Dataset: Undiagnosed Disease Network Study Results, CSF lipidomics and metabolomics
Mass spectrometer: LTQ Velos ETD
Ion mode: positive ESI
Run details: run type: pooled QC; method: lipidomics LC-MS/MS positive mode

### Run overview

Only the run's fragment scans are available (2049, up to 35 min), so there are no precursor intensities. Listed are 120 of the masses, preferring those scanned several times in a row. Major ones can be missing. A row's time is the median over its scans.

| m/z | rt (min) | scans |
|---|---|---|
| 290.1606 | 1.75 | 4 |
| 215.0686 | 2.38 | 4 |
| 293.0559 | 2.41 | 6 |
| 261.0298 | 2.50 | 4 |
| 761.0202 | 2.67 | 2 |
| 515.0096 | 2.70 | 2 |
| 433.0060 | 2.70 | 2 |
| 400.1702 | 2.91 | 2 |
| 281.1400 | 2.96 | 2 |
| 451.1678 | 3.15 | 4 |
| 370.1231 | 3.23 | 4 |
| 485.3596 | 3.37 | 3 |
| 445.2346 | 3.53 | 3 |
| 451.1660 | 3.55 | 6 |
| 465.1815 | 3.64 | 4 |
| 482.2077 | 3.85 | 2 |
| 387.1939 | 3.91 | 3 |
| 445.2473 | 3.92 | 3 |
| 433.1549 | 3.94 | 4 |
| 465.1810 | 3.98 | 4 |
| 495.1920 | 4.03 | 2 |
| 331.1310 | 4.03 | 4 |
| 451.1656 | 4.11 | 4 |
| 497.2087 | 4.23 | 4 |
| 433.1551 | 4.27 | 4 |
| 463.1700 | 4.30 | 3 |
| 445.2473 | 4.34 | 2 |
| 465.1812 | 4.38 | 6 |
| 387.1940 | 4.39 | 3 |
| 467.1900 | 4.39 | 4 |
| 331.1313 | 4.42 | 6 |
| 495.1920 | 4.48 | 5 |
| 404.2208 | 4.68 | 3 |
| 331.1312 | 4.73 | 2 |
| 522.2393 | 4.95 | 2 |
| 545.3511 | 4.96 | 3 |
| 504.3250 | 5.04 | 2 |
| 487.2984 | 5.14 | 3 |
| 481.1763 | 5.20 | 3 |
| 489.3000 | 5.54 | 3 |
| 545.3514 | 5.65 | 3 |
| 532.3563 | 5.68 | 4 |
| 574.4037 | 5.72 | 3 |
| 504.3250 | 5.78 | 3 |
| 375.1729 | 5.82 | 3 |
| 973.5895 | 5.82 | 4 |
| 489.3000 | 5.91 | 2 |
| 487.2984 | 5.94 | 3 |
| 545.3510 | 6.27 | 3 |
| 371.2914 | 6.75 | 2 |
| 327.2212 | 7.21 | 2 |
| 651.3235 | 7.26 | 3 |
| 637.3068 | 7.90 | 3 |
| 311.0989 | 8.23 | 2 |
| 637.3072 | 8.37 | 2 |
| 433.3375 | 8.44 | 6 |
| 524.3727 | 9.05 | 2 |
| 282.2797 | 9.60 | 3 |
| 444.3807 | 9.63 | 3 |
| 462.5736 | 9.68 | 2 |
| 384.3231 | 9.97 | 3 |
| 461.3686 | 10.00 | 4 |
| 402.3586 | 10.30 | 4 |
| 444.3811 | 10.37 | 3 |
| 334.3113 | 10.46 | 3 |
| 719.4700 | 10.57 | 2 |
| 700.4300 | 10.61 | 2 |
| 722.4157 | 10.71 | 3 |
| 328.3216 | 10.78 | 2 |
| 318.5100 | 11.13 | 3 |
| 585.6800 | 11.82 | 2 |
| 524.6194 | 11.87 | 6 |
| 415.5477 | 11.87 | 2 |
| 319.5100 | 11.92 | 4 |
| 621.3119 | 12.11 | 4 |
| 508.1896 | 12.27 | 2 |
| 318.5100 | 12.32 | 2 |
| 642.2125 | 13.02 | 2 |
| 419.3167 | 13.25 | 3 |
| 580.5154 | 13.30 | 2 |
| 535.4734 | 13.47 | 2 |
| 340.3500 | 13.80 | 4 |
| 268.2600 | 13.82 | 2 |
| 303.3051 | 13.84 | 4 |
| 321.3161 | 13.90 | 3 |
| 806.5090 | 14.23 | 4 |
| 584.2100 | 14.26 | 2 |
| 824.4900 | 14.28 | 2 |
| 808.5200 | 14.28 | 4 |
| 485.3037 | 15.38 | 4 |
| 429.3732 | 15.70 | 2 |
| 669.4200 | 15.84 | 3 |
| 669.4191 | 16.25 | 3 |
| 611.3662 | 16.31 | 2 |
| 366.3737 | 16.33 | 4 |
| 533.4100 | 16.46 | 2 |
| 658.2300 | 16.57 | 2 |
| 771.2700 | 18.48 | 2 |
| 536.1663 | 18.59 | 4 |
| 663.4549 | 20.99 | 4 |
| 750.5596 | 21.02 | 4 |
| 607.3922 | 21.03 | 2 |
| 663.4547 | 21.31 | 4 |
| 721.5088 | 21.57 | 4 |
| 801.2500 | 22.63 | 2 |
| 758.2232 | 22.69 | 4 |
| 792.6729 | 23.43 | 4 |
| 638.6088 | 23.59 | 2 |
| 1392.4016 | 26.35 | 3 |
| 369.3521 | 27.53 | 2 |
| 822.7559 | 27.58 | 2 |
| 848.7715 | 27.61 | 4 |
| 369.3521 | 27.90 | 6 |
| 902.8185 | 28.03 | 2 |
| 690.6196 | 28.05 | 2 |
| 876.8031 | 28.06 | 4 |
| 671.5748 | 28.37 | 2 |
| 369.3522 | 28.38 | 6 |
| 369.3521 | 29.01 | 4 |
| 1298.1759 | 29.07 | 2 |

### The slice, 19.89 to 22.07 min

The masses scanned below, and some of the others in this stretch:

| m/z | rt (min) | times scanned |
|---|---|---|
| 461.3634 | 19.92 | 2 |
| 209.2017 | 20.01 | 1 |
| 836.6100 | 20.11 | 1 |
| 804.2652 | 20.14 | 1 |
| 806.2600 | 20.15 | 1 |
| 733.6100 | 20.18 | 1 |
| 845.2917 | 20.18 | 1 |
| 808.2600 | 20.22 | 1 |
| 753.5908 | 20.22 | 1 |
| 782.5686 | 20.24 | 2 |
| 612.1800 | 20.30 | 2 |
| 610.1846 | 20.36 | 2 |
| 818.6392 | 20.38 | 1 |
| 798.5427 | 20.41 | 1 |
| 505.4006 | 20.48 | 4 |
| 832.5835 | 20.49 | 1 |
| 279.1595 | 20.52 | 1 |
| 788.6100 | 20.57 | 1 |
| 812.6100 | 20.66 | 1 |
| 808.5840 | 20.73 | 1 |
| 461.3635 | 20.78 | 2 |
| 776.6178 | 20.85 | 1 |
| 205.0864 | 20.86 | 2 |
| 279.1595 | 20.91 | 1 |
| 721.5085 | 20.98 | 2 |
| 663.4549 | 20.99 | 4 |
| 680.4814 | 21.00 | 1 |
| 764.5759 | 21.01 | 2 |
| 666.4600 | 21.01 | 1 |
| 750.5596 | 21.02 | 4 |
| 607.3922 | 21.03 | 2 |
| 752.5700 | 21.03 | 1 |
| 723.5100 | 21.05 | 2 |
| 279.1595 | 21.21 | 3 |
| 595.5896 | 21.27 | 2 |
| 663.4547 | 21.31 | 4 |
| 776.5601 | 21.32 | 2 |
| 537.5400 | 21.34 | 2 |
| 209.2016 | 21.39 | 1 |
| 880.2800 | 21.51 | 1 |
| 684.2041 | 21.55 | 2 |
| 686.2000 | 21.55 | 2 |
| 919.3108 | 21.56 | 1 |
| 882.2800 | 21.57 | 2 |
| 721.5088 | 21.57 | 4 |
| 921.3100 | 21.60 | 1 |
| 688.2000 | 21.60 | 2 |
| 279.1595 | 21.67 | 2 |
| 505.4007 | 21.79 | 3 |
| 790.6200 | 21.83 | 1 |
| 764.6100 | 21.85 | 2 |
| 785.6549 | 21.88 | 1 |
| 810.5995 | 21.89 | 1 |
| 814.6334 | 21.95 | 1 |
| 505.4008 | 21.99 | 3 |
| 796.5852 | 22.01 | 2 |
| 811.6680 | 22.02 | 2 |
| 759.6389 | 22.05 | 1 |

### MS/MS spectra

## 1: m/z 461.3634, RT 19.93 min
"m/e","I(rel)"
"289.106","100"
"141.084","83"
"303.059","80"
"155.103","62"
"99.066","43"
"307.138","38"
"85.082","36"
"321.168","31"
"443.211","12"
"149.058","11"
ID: Composition C29H49O4+; not identified further. This scan alone may not settle the call. Some main peaks are unassigned, so the spectrum may be mixed.

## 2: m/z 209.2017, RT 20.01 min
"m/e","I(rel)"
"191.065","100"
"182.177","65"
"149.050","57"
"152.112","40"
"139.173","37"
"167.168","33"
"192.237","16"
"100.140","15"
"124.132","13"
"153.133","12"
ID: Composition C13H25N2+; not identified further. This scan alone may not settle the call.

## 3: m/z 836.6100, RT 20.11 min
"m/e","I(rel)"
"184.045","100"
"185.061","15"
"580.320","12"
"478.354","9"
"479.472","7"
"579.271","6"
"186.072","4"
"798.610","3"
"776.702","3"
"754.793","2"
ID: Ion formula probably C44H86NO13+. This scan alone may not settle the call. (p = 0.71)

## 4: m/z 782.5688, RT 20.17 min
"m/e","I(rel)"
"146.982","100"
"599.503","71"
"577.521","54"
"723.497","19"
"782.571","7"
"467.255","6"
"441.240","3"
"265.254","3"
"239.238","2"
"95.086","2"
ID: [M+Na]+ of PC 34:1, C42H82NO8P. (p = 0.97)

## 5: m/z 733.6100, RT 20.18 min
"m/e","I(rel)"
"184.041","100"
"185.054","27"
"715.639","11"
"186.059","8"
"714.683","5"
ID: Ion formula probably C42H86O7P+. This scan alone may not settle the call. Some main peaks are unassigned, so the spectrum may be mixed.

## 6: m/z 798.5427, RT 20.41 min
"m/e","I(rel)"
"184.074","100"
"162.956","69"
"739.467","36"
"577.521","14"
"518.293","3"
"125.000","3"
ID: Ion C42H82KNO8P+, likely [M+K]+ of C42H82NO8P; structure open. (p = 0.88)

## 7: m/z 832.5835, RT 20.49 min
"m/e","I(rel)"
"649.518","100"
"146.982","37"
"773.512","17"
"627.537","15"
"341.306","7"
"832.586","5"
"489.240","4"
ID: Precursor loses C3H9N to 773.512. Tentatively the lipid PC 38:4 (C46H84NO8P, [M+Na]+). (p = 0.50)

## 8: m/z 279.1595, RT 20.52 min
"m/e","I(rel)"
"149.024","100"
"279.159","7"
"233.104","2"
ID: Ion C16H23O4+, likely [M+H]+ of C16H22O4; structure open. (p = 0.93) Class: Benzene and substituted derivatives.

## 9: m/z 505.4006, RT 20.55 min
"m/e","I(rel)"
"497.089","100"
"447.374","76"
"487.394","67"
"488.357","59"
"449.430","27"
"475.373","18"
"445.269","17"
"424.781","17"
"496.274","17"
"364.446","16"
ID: Ion formula probably C30H53N2O4+. This scan alone may not settle the call.

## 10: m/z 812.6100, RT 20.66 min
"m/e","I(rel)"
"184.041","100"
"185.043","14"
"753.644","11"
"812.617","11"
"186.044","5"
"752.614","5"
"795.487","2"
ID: Ion formula probably C46H85NO8P+. What was isolated is the M+2 isotope of that ion.

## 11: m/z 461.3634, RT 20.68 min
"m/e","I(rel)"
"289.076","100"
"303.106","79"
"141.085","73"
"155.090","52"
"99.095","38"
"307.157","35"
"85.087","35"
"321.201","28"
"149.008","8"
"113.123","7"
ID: Composition C29H49O4+; not identified further. This scan alone may not settle the call. Some main peaks are unassigned, so the spectrum may be mixed.

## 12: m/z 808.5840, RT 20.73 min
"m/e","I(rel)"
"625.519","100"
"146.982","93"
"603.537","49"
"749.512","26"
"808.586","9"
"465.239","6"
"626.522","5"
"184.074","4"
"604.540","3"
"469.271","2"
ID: Precursor loses C3H9N to 749.512. Composition C44H84NNaO8P+; not identified further. (p = 0.95)

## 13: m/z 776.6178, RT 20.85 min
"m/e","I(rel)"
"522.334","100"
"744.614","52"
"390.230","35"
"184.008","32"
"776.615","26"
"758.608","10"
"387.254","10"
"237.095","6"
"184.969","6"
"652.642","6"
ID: Ion formula probably C43H87NO8P+. (p = 0.57)

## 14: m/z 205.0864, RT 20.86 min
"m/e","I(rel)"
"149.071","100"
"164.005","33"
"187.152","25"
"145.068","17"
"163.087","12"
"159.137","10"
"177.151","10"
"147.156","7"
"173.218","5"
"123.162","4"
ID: Ion formula probably C12H13O3+. This scan alone may not settle the call. Some main peaks are unassigned, so the spectrum may be mixed.

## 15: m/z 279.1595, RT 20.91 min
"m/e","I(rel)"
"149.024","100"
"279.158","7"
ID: Ion C16H23O4+, likely [M+H]+ of C16H22O4; structure open. (p = 0.82) Class: Benzene and substituted derivatives.

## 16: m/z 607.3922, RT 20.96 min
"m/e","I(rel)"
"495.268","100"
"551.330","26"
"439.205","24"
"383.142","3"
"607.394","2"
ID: Precursor loses C4H8 to 551.330. Ion C38H56O4P+, likely [M+H]+ of C38H55O4P; structure open. (p = 0.88).
Structure candidates for C38H55O4P [M+H]+, most likely first:
  CC(C)(C)c1ccc(OP(=O)(Oc2ccc(C(C)(C)C)cc2C(C)(C)C)Oc2ccc(C(C)(C)C)cc2C(C)(C)C)cc1 (in silico) (16%)
  (2-tert-butylphenyl) bis(2,4-ditert-butylphenyl) phosphate, CC(C)(C)c1ccc(OP(=O)(Oc2ccccc2C(C)(C)C)Oc2ccc(C(C)(C)C)cc2C(C)(C)C)c(C(C)(C)C)c1 (4%)
  none of these (80%)

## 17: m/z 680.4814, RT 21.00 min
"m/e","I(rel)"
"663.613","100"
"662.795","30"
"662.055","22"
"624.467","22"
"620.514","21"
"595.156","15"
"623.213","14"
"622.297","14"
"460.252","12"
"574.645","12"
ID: Ion formula probably C42H67NO4P+. Another ion of the same compound would help confirm this.

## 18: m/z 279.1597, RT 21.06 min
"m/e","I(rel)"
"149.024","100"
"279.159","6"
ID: [M+H]+ of C16H22O4; a weak lead is Dibutyl phthalate, CCCCOC(=O)c1ccccc1C(=O)OCCCC or something close to it. (p = 0.52) Class: Benzene and substituted derivatives.

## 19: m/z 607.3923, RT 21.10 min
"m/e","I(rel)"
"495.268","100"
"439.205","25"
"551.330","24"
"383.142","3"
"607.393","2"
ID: Precursor loses C4H8 to 551.330. Ion C38H56O4P+, likely [M+H]+ of C38H55O4P; structure open. (p = 0.88).
Structure candidates for C38H55O4P [M+H]+, most likely first:
  CC(C)(C)c1ccc(OP(=O)(Oc2ccc(C(C)(C)C)cc2C(C)(C)C)Oc2ccc(C(C)(C)C)cc2C(C)(C)C)cc1 (in silico) (16%)
  (2-tert-butylphenyl) bis(2,4-ditert-butylphenyl) phosphate, CC(C)(C)c1ccc(OP(=O)(Oc2ccccc2C(C)(C)C)Oc2ccc(C(C)(C)C)cc2C(C)(C)C)c(C(C)(C)C)c1 (4%)
  none of these (80%)

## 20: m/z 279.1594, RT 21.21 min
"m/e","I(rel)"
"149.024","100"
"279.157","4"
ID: Ion C16H23O4+, likely [M+H]+ of C16H22O4; structure open. (p = 0.83). Class: Benzene and substituted derivatives.
Structure candidates for C16H22O4 [M+H]+, most likely first:
  Octyl hydrogen phthalate, CCCCCCCCOC(=O)c1ccccc1C(=O)O (28%)
  Dibutyl phthalate, CCCCOC(=O)c1ccccc1C(=O)OCCCC (7%)
  Diisobutyl phthalate, CC(C)COC(=O)c1ccccc1C(=O)OCC(C)C (6%)
  none of these (59%)

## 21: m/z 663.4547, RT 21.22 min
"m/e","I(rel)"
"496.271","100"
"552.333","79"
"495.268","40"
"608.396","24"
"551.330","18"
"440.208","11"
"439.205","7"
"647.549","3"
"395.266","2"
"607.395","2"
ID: Tentatively Tris(2,4-di-tert-butylphenyl)phosphate, CC(C)(C)c1ccc(OP(=O)(Oc2ccc(C(C)(C)C)cc2C(C)(C)C)Oc2ccc(C(C)(C)C)cc2C(C)(C)C)c(C(C)(C)C)c1 (C42H63O4P, [M+H]+).

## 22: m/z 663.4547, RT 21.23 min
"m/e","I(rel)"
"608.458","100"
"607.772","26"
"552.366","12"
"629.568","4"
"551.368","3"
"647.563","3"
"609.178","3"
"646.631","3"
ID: Composition C42H64O4P+; not identified further. This scan alone may not settle the call. Some main peaks are unassigned, so the spectrum may be mixed.

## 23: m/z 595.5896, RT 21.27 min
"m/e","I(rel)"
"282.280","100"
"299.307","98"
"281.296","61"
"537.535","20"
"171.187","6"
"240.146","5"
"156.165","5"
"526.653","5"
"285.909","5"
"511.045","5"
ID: Ranked ion formulas (unconfirmed): C36H75N4O2+ 0.42.

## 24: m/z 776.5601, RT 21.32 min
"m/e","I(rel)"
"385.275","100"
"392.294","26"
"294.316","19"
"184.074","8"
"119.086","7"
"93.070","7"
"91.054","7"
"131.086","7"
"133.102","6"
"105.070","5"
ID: Composition C45H79NO7P+; not identified further. (p = 1.00)

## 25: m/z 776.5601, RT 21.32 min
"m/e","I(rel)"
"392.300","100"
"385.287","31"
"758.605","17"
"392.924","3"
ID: Ion formula probably C45H79NO7P+. This scan alone may not settle the call.

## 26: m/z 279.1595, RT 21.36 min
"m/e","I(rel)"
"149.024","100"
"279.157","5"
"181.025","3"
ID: Ion C16H23O4+, likely [M+H]+ of C16H22O4; structure open. (p = 0.96). Class: Benzene and substituted derivatives.
Structure candidates for C16H22O4 [M+H]+, most likely first:
  Dibutyl phthalate, CCCCOC(=O)c1ccccc1C(=O)OCCCC (35%)
  Octyl hydrogen phthalate, CCCCCCCCOC(=O)c1ccccc1C(=O)O (6%)
  Diisobutyl phthalate, CC(C)COC(=O)c1ccccc1C(=O)OCC(C)C (6%)
  none of these (53%)

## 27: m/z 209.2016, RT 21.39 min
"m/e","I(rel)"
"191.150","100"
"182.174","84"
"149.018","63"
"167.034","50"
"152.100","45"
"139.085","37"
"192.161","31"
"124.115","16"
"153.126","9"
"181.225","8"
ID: Composition C13H25N2+; not identified further. This scan alone may not settle the call.

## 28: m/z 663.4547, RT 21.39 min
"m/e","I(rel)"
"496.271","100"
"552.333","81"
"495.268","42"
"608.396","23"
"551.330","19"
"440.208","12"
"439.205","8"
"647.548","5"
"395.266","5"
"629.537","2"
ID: Tentatively Tris(2,4-di-tert-butylphenyl)phosphate, CC(C)(C)c1ccc(OP(=O)(Oc2ccc(C(C)(C)C)cc2C(C)(C)C)Oc2ccc(C(C)(C)C)cc2C(C)(C)C)c(C(C)(C)C)c1 (C42H63O4P, [M+H]+).

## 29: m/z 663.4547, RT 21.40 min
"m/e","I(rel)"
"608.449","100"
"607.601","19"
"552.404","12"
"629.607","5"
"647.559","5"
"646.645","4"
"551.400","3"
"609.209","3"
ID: Composition C42H64O4P+; not identified further. This scan alone may not settle the call. Some main peaks are unassigned, so the spectrum may be mixed.

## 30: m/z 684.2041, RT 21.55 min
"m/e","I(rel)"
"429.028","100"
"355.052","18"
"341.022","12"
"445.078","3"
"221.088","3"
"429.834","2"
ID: Likely siloxane background ion. This scan alone may not settle the call. (p = 0.93)

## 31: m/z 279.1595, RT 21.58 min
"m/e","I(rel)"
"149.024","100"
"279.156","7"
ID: Ion C16H23O4+, likely [M+H]+ of C16H22O4; structure open. (p = 0.82)

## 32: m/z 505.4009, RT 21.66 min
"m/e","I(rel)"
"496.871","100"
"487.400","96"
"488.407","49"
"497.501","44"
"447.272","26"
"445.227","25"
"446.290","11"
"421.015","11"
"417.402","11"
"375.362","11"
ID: Ion formula probably C30H53N2O4+. This scan alone may not settle the call. Some main peaks are unassigned, so the spectrum may be mixed.

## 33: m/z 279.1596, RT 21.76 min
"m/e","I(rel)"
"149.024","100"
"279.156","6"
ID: Ion C16H23O4+, likely [M+H]+ of C16H22O4; structure open. (p = 0.94). Class: Benzene and substituted derivatives.
Structure candidates for C16H22O4 [M+H]+, most likely first:
  Dibutyl phthalate, CCCCOC(=O)c1ccccc1C(=O)OCCCC (35%)
  Diisobutyl phthalate, CC(C)COC(=O)c1ccccc1C(=O)OCC(C)C (7%)
  Octyl hydrogen phthalate, CCCCCCCCOC(=O)c1ccccc1C(=O)O (6%)
  none of these (52%)

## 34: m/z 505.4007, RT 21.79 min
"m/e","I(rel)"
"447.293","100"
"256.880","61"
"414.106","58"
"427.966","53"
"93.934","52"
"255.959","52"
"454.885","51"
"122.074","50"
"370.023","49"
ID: Ion formula probably C30H53N2O4+. This scan alone may not settle the call. Some main peaks are unassigned, so the spectrum may be mixed.

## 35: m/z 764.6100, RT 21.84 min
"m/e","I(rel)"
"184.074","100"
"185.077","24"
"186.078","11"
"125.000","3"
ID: Likely the lipid PC 34:0 (C42H84NO8P, [M+H]+). What was isolated is the M+2 isotope of that ion. (p = 0.70)

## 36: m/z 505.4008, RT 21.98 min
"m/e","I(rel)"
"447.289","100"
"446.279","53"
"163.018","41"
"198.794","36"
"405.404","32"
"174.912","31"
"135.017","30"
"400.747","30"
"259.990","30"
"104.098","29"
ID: Ion formula probably C30H53N2O4+. This scan alone may not settle the call. Some main peaks are unassigned, so the spectrum may be mixed.

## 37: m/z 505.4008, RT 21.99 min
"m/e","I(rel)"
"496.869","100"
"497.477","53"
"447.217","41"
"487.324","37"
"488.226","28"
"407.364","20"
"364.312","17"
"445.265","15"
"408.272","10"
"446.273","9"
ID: Ion formula probably C30H53N2O4+. This scan alone may not settle the call.

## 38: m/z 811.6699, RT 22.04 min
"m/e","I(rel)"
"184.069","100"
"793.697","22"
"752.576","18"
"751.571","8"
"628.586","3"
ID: Ion formula probably C47H92N2O6P+.

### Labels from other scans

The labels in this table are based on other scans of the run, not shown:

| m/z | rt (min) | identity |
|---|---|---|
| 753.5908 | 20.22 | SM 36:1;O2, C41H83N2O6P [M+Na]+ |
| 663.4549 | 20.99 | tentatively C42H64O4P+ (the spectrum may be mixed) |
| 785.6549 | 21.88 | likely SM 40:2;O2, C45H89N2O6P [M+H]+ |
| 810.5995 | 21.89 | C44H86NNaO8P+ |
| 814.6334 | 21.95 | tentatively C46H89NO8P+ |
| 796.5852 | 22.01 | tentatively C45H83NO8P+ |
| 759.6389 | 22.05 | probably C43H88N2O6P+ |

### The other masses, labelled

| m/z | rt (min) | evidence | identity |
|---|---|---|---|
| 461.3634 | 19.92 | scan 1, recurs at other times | probably C29H49O4+ (the spectrum may be mixed) (perhaps background, or a peak's tail) |
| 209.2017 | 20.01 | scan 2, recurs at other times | probably C13H25N2+ (perhaps background, or a peak's tail) |
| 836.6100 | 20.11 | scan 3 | tentatively C44H86NO13+ |
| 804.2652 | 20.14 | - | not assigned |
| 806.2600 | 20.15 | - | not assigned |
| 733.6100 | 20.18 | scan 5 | tentatively C42H86O7P+ (the spectrum may be mixed) |
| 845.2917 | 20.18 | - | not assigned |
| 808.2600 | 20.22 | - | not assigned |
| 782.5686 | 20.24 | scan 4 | PC 34:1, C42H82NO8P [M+Na]+ |
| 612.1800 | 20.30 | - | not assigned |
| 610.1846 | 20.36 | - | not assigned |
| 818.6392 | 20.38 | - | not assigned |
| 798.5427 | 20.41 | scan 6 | probably C42H82NO8P [M+K]+ |
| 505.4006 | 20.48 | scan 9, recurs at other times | tentatively C30H53N2O4+ (perhaps background, or a peak's tail) |
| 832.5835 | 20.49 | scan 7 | tentatively PC 38:4, C46H84NO8P [M+Na]+ |
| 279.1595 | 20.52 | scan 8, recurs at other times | probably C16H22O4 [M+H]+ (perhaps background, or a peak's tail) |
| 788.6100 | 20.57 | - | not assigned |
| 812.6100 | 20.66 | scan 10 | perhaps an isotope peak of C46H85NO8P+ |
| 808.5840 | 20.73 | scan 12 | C44H84NNaO8P+ |
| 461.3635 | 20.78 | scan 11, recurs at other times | probably C29H49O4+ (the spectrum may be mixed) (perhaps background, or a peak's tail) |
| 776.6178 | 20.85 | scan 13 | tentatively C43H87NO8P+ |
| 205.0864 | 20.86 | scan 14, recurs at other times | tentatively C12H13O3+ (the spectrum may be mixed) (perhaps background, or a peak's tail) |
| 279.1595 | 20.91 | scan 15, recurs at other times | probably C16H22O4 [M+H]+ (perhaps background, or a peak's tail) |
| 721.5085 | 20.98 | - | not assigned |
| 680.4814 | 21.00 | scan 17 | tentatively C42H67NO4P+ |
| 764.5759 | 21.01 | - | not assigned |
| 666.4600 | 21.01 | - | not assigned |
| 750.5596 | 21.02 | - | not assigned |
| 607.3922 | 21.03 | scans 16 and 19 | probably C38H55O4P [M+H]+ |
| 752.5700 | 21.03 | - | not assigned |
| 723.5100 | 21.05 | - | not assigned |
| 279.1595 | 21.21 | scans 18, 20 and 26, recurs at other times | tentatively Dibutyl phthalate or an isomer, C16H22O4 [M+H]+, usually a lab contaminant (perhaps background, or a peak's tail) |
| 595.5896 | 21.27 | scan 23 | not assigned |
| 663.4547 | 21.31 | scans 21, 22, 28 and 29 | tentatively Tris(2,4-di-tert-butylphenyl)phosphate, C42H63O4P [M+H]+, usually a lab contaminant |
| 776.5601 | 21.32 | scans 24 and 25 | C45H79NO7P+ |
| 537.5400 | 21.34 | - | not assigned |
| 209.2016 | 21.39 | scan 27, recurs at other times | probably C13H25N2+ (perhaps background, or a peak's tail) |
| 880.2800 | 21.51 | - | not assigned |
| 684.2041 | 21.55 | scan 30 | probably a siloxane background ion |
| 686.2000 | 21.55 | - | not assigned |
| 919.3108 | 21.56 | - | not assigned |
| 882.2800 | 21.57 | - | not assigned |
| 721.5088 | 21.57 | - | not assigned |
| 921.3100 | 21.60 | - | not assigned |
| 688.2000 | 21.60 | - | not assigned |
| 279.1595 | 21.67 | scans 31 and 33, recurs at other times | probably C16H22O4 [M+H]+ (perhaps background, or a peak's tail) |
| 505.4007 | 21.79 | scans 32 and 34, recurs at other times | tentatively C30H53N2O4+ (the spectrum may be mixed) (perhaps background, or a peak's tail) |
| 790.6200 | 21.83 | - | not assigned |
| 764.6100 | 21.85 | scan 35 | perhaps an isotope peak of C42H85NO8P+ |
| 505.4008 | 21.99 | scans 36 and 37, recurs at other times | tentatively C30H53N2O4+ (the spectrum may be mixed) (perhaps background, or a peak's tail) |
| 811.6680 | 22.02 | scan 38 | tentatively C47H92N2O6P+ |